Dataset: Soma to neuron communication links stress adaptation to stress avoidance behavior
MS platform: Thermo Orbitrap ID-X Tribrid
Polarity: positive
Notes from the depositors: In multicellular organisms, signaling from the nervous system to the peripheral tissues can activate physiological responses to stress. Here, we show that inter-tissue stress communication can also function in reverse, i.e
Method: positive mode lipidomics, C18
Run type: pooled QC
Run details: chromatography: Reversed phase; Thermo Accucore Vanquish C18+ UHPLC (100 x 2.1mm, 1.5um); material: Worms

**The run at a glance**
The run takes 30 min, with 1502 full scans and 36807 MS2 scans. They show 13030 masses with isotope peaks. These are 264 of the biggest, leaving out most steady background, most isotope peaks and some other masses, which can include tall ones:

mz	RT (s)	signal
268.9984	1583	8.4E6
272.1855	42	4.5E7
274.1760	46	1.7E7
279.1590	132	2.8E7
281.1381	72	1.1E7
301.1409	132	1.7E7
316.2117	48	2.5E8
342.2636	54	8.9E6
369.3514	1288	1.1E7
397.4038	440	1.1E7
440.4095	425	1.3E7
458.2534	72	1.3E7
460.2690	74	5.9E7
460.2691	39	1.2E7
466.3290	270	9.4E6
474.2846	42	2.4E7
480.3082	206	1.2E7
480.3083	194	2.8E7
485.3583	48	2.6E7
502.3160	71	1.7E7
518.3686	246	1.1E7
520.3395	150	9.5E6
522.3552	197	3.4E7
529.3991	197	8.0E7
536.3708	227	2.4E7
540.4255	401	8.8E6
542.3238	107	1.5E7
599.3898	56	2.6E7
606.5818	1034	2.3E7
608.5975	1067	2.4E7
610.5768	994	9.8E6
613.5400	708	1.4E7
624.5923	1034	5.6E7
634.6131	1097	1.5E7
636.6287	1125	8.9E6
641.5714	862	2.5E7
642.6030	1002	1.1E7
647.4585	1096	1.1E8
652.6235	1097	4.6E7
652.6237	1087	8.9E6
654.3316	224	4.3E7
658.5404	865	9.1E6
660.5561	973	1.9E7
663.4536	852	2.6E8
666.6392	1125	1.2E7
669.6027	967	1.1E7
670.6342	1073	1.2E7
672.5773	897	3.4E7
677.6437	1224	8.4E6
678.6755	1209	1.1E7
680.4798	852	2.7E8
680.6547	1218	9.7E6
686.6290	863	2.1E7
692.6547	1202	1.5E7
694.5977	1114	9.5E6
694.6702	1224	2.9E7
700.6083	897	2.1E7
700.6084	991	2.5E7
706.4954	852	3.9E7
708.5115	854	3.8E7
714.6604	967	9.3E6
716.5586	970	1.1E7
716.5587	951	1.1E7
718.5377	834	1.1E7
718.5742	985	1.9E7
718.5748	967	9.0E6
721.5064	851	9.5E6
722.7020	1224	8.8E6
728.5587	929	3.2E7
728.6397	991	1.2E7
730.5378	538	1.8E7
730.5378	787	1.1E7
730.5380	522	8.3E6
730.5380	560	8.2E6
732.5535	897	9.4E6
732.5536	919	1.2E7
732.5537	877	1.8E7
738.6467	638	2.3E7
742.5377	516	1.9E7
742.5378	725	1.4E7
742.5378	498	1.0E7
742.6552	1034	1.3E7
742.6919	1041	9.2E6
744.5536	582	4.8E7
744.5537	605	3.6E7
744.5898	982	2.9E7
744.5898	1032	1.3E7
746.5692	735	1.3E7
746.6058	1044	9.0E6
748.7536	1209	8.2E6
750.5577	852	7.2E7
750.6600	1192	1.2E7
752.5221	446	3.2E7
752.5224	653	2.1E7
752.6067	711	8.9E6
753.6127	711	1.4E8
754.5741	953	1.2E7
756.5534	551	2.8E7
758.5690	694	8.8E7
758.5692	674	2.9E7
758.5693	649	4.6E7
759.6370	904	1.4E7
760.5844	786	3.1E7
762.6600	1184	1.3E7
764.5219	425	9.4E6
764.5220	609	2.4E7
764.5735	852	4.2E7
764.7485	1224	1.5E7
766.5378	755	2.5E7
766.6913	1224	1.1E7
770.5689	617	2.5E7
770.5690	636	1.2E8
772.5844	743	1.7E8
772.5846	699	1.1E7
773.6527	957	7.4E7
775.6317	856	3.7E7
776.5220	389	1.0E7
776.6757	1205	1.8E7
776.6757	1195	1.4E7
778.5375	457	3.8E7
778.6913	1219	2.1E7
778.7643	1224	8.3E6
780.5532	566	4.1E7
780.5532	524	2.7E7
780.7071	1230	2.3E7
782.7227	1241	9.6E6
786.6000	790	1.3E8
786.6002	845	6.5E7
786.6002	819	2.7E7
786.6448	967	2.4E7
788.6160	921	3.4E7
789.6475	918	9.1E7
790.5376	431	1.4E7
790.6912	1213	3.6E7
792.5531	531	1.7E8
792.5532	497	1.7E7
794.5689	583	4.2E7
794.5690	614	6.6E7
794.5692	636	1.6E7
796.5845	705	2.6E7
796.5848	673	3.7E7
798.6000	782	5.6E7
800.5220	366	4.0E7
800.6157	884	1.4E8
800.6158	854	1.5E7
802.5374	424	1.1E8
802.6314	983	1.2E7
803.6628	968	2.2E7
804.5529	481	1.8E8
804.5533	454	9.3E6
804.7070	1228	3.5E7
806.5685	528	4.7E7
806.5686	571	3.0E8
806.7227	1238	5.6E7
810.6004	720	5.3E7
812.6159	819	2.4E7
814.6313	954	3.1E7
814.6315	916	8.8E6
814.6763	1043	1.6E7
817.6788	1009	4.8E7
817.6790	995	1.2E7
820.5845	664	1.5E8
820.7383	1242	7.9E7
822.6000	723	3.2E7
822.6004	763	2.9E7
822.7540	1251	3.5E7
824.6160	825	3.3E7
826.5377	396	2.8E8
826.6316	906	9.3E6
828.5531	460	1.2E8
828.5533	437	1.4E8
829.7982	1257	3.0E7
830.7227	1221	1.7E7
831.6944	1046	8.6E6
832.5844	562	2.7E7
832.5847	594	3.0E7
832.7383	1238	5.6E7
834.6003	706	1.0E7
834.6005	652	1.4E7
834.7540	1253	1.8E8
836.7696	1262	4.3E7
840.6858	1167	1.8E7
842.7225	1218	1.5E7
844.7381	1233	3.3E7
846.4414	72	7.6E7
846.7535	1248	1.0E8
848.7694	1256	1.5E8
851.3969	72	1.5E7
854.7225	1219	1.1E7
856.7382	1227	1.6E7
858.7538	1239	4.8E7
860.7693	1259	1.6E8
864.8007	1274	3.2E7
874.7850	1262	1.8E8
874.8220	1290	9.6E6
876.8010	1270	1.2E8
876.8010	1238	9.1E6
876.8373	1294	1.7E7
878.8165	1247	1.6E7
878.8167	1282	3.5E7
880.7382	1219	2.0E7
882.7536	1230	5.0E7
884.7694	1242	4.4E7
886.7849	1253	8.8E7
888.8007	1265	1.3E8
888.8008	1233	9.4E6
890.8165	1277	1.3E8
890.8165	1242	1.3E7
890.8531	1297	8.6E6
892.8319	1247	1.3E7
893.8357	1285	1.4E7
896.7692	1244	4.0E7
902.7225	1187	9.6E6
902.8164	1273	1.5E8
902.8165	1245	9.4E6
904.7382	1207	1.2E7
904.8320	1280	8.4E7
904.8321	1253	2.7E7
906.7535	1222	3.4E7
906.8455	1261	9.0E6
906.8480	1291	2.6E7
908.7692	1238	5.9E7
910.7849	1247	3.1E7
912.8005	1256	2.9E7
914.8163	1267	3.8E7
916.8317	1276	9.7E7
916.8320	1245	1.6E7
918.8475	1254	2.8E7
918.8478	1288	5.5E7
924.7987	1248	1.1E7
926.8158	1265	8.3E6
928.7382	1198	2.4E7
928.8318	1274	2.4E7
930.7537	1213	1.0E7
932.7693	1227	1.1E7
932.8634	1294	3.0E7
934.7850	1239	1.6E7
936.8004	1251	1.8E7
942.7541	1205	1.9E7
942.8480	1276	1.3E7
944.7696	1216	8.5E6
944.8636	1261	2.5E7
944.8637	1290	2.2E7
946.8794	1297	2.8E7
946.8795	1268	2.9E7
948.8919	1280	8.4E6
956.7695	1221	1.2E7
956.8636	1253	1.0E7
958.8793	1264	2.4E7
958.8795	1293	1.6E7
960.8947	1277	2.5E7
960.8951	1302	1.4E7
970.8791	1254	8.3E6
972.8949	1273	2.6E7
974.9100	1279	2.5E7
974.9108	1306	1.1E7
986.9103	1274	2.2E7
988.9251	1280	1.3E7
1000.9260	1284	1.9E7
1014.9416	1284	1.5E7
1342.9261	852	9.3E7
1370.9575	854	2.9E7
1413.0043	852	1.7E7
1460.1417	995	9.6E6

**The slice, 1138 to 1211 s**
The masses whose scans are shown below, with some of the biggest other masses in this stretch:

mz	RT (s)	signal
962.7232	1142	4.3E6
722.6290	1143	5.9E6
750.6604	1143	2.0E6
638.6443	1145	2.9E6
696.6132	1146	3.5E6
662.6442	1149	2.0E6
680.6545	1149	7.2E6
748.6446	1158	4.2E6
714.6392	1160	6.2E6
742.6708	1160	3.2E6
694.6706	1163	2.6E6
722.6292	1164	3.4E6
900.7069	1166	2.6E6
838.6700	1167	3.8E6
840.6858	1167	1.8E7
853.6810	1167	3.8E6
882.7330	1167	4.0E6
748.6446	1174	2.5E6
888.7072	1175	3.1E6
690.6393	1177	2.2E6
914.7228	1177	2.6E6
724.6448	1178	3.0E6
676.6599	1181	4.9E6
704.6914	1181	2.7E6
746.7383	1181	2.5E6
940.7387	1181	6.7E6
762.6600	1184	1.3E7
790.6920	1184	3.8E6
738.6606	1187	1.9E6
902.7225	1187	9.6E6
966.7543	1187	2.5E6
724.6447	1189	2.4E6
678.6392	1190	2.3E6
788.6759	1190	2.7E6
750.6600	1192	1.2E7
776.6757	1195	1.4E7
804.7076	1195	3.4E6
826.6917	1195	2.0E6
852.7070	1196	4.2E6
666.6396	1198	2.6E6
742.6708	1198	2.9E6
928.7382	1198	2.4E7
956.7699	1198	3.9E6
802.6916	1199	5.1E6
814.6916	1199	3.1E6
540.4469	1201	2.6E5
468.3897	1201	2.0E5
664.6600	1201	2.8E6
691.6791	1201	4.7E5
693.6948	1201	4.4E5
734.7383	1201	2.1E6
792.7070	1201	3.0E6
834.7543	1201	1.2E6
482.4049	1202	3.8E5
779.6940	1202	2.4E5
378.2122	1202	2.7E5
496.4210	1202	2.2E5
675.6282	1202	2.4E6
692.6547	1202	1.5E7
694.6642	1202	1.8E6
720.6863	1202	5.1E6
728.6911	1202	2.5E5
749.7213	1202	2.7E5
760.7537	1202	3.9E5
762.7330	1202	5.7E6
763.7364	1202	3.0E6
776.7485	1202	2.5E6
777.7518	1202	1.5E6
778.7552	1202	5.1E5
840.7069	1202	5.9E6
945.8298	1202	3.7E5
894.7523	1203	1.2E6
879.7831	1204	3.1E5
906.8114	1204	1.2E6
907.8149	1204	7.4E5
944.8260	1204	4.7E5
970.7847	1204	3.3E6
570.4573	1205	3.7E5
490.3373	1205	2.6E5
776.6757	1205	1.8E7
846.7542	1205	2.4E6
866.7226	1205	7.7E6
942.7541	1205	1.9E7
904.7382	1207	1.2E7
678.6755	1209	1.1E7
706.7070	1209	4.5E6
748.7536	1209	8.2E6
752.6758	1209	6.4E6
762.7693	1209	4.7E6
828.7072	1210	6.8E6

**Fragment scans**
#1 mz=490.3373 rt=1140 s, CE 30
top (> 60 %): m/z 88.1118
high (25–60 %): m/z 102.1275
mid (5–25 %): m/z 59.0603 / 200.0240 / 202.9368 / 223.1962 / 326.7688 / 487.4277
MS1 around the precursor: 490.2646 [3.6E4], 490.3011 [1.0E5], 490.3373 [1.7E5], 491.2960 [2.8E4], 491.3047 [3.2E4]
Low-mass fragments fit 102.1275 C6H16N+, 88.1118 C5H14N+, 59.0603 C2H7N2+. Formula: undetermined. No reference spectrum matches.

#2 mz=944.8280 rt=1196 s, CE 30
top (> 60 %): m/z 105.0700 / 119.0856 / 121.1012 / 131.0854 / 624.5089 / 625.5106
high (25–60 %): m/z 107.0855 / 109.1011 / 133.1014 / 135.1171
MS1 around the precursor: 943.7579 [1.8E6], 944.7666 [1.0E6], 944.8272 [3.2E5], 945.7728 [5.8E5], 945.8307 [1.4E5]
Ion formula probably C59H110NO7+. This scan alone may not settle the call. (p = 0.74) The spectrum may be mixed.
Peak formulas, by exact mass:
  135.1171 C10H15+
  133.1014 C10H13+
  131.0854 C10H11+
  121.1012 C9H13+
  119.0856 C9H11+
  109.1011 C8H13+
  107.0855 C8H11+
  105.0700 C8H9+

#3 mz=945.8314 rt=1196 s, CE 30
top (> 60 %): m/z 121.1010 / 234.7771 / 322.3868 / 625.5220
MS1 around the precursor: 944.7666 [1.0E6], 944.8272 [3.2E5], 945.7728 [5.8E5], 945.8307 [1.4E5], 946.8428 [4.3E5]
Ion formula probably C59H110NO7+. What was isolated is the M+1 isotope of that ion. The spectrum may be mixed.

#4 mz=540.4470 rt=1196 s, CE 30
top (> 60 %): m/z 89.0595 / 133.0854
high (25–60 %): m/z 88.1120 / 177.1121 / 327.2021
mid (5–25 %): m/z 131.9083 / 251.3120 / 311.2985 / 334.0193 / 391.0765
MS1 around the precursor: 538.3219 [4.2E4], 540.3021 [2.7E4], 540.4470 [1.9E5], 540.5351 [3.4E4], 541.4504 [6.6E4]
Ion formula probably C28H62NO8+. (p = 0.69)

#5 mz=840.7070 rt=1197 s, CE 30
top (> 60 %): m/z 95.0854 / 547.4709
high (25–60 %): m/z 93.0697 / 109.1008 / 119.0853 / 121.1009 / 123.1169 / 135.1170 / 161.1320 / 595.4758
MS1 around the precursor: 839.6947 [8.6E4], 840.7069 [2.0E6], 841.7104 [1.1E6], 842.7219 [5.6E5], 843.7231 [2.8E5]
Likely formula C53H90O6 ([M+NH4]+, ion C53H94NO6+). (p = 0.97). Class: Glycerolipids.
Peak formulas, by exact mass:
  547.4709 C35H63O4+
  161.1320 C12H17+
  135.1170 C10H15+
  123.1169 C9H15+
  121.1009 C9H13+
  119.0853 C9H11+
  109.1008 C8H13+
  95.0854 C7H11+
  93.0697 C7H9+

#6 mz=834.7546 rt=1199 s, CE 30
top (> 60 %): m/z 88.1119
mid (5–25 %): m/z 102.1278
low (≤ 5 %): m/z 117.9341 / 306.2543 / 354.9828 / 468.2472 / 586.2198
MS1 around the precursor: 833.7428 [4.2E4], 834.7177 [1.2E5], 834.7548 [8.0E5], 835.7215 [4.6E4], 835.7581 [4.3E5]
Ion formula probably C52H100NO6+. (p = 0.75)

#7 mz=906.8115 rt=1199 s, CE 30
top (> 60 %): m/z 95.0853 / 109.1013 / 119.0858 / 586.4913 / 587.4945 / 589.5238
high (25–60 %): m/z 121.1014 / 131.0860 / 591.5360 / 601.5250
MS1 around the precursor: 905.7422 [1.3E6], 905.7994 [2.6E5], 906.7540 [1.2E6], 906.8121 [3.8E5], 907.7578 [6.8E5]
Ion formula C56H108NO7+; adduct and structure open. This scan alone may not settle the call. (p = 0.95) The spectrum may be mixed.
Peak formulas, by exact mass:
  131.0860 C10H11+
  121.1014 C9H13+
  119.0858 C9H11+
  109.1013 C8H13+
  95.0853 C7H11+

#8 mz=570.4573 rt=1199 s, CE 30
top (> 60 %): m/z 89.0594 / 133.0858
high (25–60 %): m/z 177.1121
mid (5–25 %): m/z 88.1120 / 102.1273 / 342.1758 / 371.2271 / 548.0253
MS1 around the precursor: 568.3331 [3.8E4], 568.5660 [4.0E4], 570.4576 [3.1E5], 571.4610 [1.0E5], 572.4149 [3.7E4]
Likely formula C29H60O9 ([M+NH4]+, ion C29H64NO9+). (p = 0.93). Class: Organooxygen compounds.
Possible structures for C29H60O9 [M+NH4]+ (probability):
  0.26 CCCCCCCCCCCC(C)OCCOCCOCCOCCOCCOCCOCCOCCO
  0.14 CCCCCCCCCCCCCOCCOCCOCCOCCOCCOCCOCCOCCO
  0.04 CCCCCCCCCCC(CC)OCCOCCOCCOCCOCCOCCOCCOCCO (in silico)
  0.03 CCCCCCC(CCCCCC)OCCOCCOCCOCCOCCOCCOCCOCCO (in silico)
  0.53 not listed
Peak formulas, by exact mass:
  371.2271 C16H35O9+ (C13H29N lost)
  177.1121 C8H17O4+
  133.0858 C6H13O3+
  89.0594 C4H9O2+

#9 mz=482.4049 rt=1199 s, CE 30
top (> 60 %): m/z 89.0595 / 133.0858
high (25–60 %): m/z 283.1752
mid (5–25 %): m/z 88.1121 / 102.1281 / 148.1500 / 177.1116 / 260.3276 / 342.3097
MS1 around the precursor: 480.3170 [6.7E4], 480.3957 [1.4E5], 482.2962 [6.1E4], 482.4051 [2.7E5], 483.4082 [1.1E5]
Ion formula C25H56NO7+; adduct and structure open. (p = 0.98).
Peak formulas, by exact mass:
  283.1752 C12H27O7+ (C13H29N lost)

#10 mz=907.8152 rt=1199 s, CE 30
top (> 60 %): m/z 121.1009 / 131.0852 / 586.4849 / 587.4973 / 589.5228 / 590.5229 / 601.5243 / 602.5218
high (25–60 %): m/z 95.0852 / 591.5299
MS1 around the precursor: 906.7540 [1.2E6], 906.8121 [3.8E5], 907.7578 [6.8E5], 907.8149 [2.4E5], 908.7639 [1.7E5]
Ion formula C56H108NO7+; adduct and structure open. What was isolated is the M+1 isotope of that ion. The spectrum may be mixed.

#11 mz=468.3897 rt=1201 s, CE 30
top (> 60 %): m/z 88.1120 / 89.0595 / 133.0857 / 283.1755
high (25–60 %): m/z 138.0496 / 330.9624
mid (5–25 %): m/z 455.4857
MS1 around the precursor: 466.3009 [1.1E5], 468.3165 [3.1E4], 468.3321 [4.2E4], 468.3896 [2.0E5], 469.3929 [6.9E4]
Ion formula probably C24H54NO7+. (p = 0.77). Class: Organooxygen compounds.
Peak formulas, by exact mass:
  283.1755 C12H27O7+ (C12H27N lost)

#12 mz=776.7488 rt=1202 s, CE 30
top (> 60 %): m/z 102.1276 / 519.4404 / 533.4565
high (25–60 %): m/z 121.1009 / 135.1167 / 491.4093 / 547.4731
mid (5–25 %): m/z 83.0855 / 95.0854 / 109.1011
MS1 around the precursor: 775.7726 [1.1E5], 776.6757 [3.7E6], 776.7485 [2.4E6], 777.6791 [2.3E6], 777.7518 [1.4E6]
Low-mass fragments fit 135.1167 C10H15+, 121.1009 C9H13+, 109.1011 C8H13+, 102.1276 C6H16N+, 95.0854 C7H11+, 83.0855 C6H11+. Formula: undetermined. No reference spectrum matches. The spectrum may be mixed.

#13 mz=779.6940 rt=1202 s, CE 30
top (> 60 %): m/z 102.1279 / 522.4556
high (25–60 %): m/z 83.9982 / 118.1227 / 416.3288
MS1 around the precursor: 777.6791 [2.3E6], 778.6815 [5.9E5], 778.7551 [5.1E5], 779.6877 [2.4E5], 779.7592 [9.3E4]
Ion formula C48H92NO6+; adduct and structure open. What was isolated is the M+1 isotope of that ion. (p = 0.94)

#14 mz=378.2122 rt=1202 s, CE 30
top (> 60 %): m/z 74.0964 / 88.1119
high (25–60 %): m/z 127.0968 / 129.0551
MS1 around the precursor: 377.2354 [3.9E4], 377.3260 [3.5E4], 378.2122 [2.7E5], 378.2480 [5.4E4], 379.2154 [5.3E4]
Ion formula probably C17H32NO8+. This scan alone may not settle the call. (p = 0.88).
Peak formulas, by exact mass:
  129.0551 C6H9O3+
  88.1119 C5H14N+
  74.0964 C4H12N+

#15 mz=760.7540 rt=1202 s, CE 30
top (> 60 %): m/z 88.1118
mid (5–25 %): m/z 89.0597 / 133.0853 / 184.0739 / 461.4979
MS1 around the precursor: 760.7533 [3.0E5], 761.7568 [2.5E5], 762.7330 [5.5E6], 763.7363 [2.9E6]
Low-mass fragments fit 133.0853 C6H13O3+, 89.0597 C4H9O2+, 88.1118 C5H14N+. Possible markers: 133.0853 (polyethylene glycol unit), 89.0597 (polyethylene glycol unit). Formula: undetermined. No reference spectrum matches.

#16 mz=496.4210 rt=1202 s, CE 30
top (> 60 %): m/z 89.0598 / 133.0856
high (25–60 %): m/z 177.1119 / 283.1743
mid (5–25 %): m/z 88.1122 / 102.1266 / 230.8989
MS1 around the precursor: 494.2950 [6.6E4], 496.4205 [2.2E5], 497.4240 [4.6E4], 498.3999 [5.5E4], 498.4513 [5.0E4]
Likely formula C26H54O7 ([M+NH4]+, ion C26H58NO7+). (p = 0.89).
Peak formulas, by exact mass:
  283.1743 C12H27O7+

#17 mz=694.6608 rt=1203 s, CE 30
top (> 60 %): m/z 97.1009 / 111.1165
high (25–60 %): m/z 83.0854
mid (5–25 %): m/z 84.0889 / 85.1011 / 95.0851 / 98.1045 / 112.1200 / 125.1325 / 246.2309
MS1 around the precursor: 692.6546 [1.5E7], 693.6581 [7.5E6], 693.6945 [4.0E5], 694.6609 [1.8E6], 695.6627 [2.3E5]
Ion formula probably C44H86NO4+. What was isolated is the M+2 isotope of that ion. (p = 0.63)

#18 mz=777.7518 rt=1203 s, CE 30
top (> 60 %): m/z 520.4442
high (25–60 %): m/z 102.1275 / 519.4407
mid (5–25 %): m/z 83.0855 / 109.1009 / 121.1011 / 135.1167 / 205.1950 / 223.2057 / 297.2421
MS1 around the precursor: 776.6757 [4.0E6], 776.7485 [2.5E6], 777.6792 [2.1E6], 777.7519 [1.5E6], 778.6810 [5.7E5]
Low-mass fragments fit 135.1167 C10H15+, 121.1011 C9H13+, 109.1009 C8H13+, 102.1275 C6H16N+, 83.0855 C6H11+. Formula: undetermined. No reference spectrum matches. The spectrum may be mixed.

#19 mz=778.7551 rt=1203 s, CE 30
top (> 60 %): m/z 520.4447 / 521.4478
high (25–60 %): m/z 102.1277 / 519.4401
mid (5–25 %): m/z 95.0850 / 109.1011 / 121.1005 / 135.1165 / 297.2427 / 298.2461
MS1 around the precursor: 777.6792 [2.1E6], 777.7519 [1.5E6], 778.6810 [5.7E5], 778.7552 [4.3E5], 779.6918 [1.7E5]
Low-mass fragments fit 135.1165 C10H15+, 121.1005 C9H13+, 109.1011 C8H13+, 102.1277 C6H16N+, 95.0850 C7H11+. Formula: undetermined. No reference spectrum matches. The spectrum may be mixed.

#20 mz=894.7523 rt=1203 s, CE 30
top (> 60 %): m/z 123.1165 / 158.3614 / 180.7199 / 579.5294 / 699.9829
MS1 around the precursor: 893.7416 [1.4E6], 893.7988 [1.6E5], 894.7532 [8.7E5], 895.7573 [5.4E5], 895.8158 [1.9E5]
Ion formula probably C57H100NO6+. This scan alone may not settle the call. Some main peaks are unassigned, so the spectrum may be mixed.

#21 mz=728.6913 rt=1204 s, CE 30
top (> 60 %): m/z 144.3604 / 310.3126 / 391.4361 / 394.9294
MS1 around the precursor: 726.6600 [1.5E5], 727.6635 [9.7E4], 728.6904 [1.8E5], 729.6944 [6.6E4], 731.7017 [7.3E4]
Ion formula probably C46H91NNaO3+. Another ion of the same compound would help confirm this. Some main peaks are unassigned, so the spectrum may be mixed.

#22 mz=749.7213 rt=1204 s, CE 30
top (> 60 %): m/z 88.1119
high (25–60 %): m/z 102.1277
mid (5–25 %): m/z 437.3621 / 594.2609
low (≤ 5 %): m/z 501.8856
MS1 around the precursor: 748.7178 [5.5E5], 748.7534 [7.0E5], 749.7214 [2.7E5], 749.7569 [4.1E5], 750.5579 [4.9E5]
Low-mass fragments fit 102.1277 C6H16N+, 88.1119 C5H14N+. Formula: undetermined. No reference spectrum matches. The spectrum may be mixed.

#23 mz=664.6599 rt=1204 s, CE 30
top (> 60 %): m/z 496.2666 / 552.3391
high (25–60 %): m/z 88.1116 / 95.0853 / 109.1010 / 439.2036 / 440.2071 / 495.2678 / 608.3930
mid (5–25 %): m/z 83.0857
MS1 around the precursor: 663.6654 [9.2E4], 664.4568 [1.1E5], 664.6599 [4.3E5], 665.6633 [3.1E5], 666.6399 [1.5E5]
Ion formula probably C43H86NO3+. This scan alone may not settle the call. Some main peaks are unassigned, so the spectrum may be mixed.

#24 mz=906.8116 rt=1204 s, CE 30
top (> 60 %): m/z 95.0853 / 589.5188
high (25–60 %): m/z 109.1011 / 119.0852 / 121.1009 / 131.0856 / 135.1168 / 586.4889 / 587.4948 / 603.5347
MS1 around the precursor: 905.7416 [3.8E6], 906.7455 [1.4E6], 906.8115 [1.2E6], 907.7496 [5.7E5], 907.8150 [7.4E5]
Ion formula probably C56H108NO7+. The spectrum may be mixed.
Peak formulas, by exact mass:
  603.5347 C39H71O4+
  589.5188 C38H69O4+
  135.1168 C10H15+
  131.0856 C10H11+
  121.1009 C9H13+
  119.0852 C9H11+
  109.1011 C8H13+
  95.0853 C7H11+

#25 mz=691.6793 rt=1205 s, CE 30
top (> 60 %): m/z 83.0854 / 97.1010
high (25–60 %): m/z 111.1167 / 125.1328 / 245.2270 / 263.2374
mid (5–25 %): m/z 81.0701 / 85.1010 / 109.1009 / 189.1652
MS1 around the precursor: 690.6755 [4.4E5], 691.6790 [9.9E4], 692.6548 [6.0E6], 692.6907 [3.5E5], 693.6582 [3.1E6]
Low-mass fragments fit 111.1167 C8H15+, 109.1009 C8H13+, 97.1010 C7H13+, 85.1010 C6H13+, 83.0854 C6H11+, 81.0701 C6H9+. Formula: undetermined. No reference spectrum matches.

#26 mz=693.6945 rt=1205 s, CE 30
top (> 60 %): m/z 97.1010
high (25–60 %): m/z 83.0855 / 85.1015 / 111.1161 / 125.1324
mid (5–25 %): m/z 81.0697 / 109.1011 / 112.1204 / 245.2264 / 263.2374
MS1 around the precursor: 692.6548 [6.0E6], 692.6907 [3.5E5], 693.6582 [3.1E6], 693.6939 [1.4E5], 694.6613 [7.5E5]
Likely formula C45H86O3 ([M+NH4]+, ion C45H90NO3+). What was isolated is the M+1 isotope of that ion. (p = 0.81) The spectrum may be mixed.

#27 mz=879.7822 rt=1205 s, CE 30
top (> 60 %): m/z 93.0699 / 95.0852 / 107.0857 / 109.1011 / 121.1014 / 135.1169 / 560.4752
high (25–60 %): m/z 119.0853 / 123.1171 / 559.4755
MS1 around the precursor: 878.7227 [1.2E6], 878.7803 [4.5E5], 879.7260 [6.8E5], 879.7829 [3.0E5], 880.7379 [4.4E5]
Ion formula probably C54H104NO7+. What was isolated is the M+1 isotope of that ion. (p = 0.76) The spectrum may be mixed.

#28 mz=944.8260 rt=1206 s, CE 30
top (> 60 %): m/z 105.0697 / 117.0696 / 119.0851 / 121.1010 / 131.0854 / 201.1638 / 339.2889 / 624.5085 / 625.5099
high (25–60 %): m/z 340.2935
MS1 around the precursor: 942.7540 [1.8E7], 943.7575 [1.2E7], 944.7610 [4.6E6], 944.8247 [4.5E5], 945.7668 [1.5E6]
Low-mass fragments fit 131.0854 C10H11+, 121.1010 C9H13+, 119.0851 C9H11+, 117.0696 C9H9+, 105.0697 C8H9+. Formula: undetermined. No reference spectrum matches. The spectrum may be mixed.

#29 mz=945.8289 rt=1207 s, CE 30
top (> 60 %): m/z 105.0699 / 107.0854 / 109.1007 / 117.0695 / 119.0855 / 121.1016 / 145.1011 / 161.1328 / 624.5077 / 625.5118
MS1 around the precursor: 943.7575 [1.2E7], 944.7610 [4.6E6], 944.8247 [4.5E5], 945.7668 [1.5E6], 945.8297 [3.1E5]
Ion formula probably C63H109O5+. (p = 0.52) The spectrum may be mixed.
Peak formulas, by exact mass:
  161.1328 C12H17+
  145.1011 C11H13+
  121.1016 C9H13+
  119.0855 C9H11+
  117.0695 C9H9+
  109.1007 C8H13+
  107.0854 C8H11+
  105.0699 C8H9+

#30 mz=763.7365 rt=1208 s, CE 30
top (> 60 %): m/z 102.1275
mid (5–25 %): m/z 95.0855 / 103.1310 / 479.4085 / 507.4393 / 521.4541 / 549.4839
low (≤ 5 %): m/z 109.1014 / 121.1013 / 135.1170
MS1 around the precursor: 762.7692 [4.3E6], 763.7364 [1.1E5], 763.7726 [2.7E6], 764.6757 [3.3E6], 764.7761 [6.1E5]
Low-mass fragments fit 102.1275 C6H16N+, 95.0855 C7H11+. Formula: undetermined. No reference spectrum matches. The spectrum may be mixed.

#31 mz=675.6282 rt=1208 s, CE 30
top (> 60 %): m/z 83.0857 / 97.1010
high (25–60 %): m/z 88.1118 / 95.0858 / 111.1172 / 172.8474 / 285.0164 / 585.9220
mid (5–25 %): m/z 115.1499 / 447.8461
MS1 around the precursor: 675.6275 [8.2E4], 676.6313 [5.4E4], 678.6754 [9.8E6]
Ion formula probably C44H83O4+.
Peak formulas, by exact mass:
  111.1172 C8H15+
  97.1010 C7H13+
  95.0858 C7H11+
  83.0857 C6H11+

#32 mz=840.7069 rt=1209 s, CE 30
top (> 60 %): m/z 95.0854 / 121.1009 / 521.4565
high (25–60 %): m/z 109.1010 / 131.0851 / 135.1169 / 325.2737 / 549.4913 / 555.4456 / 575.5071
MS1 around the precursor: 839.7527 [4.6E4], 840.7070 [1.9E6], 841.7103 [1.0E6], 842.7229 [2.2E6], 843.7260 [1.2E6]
Likely formula C53H90O6 ([M+NH4]+, ion C53H94NO6+). (p = 0.99). Class: Glycerolipids.
Peak formulas, by exact mass:
  521.4565 C33H61O4+
  325.2737 C20H37O3+
  135.1169 C10H15+
  131.0851 C10H11+
  121.1009 C9H13+
  109.1010 C8H13+
  95.0854 C7H11+

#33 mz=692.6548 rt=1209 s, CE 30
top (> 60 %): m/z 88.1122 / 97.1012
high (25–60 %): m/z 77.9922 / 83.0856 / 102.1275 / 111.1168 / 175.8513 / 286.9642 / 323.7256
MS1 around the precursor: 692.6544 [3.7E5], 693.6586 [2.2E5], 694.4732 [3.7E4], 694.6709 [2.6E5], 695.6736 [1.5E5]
Ion formula probably C44H86NO4+. Another ion of the same compound would help confirm this. (p = 0.70).
Peak formulas, by exact mass:
  111.1168 C8H15+
  102.1275 C6H16N+
  97.1012 C7H13+
  88.1122 C5H14N+
  83.0856 C6H11+

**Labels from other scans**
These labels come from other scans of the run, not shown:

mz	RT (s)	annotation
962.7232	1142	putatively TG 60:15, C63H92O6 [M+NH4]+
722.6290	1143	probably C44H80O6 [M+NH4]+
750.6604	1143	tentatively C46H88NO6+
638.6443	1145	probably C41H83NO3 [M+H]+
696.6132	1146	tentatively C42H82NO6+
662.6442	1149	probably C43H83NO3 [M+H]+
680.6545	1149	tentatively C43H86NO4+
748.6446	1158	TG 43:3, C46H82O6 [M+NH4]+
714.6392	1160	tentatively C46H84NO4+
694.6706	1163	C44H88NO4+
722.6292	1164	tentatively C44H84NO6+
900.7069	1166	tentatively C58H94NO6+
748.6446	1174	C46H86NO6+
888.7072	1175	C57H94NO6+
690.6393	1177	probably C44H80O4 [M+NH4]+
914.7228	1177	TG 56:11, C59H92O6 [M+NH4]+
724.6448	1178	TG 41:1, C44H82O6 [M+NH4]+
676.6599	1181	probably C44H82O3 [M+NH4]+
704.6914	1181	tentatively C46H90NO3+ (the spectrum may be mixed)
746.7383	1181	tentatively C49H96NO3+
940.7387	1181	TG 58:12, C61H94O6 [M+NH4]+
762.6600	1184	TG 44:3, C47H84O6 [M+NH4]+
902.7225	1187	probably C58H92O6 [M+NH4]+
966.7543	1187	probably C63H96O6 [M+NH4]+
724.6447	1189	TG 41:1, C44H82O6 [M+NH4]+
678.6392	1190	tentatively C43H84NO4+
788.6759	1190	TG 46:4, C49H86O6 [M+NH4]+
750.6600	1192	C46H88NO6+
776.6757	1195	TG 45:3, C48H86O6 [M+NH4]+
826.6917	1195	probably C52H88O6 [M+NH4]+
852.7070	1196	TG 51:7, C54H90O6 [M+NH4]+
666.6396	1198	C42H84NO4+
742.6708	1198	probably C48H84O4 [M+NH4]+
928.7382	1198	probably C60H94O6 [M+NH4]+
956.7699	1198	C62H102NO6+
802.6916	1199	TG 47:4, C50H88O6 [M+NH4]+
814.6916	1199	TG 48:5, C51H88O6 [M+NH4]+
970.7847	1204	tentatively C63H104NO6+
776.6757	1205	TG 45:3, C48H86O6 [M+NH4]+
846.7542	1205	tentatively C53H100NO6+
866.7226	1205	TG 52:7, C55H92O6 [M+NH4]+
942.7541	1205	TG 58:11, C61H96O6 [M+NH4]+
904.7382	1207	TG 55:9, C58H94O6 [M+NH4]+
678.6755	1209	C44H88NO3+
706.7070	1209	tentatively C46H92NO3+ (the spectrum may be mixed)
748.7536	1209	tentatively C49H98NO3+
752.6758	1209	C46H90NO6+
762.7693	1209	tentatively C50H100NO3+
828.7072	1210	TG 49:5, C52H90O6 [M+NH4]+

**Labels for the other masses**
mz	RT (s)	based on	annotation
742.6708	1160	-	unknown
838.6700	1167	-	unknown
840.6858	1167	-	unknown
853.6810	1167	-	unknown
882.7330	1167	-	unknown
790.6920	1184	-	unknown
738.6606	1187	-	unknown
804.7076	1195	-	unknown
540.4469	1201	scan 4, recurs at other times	tentatively C28H62NO8+ (perhaps background, or a peak's tail)
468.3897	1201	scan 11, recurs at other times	tentatively C24H54NO7+ (perhaps background, or a peak's tail)
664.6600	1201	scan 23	tentatively C43H86NO3+ (the spectrum may be mixed)
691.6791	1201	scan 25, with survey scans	probably an isotope peak of 690.6755
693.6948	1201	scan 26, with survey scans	probably an isotope peak of 692.6912
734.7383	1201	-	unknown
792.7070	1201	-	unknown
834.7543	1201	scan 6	tentatively C52H100NO6+
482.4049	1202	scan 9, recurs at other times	C25H56NO7+ (perhaps background, or a peak's tail)
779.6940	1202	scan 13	perhaps an isotope peak of C48H92NO6+
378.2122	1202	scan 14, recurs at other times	tentatively C17H32NO8+ (perhaps background, or a peak's tail)
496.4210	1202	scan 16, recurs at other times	probably C26H54O7 [M+NH4]+ (perhaps background, or a peak's tail)
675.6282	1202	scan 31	tentatively C44H83O4+
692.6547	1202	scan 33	tentatively C44H86NO4+
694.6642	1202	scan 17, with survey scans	probably an isotope peak of 692.6547
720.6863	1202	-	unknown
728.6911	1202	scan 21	tentatively C46H91NNaO3+ (the spectrum may be mixed)
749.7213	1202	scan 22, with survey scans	probably an isotope peak of 748.7182
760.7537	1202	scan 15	unknown
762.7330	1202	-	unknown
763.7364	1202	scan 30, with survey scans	probably an isotope peak of 762.7330
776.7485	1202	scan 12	unknown
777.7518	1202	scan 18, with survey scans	probably an isotope peak of 776.7485
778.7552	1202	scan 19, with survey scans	probably an isotope peak of 776.7485
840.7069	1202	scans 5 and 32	probably C53H90O6 [M+NH4]+
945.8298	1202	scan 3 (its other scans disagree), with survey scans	probably an isotope peak of 944.8260
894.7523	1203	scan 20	tentatively C57H100NO6+ (the spectrum may be mixed)
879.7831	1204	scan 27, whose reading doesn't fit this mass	unknown
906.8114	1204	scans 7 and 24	probably C56H108NO7+ (the spectrum may be mixed)
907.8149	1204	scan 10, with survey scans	probably an isotope peak of 906.8114
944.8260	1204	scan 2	tentatively C59H110NO7+ (the spectrum may be mixed)
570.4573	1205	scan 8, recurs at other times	probably C29H60O9 [M+NH4]+ (perhaps background, or a peak's tail)
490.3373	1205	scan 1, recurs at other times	unknown (perhaps background, or a peak's tail)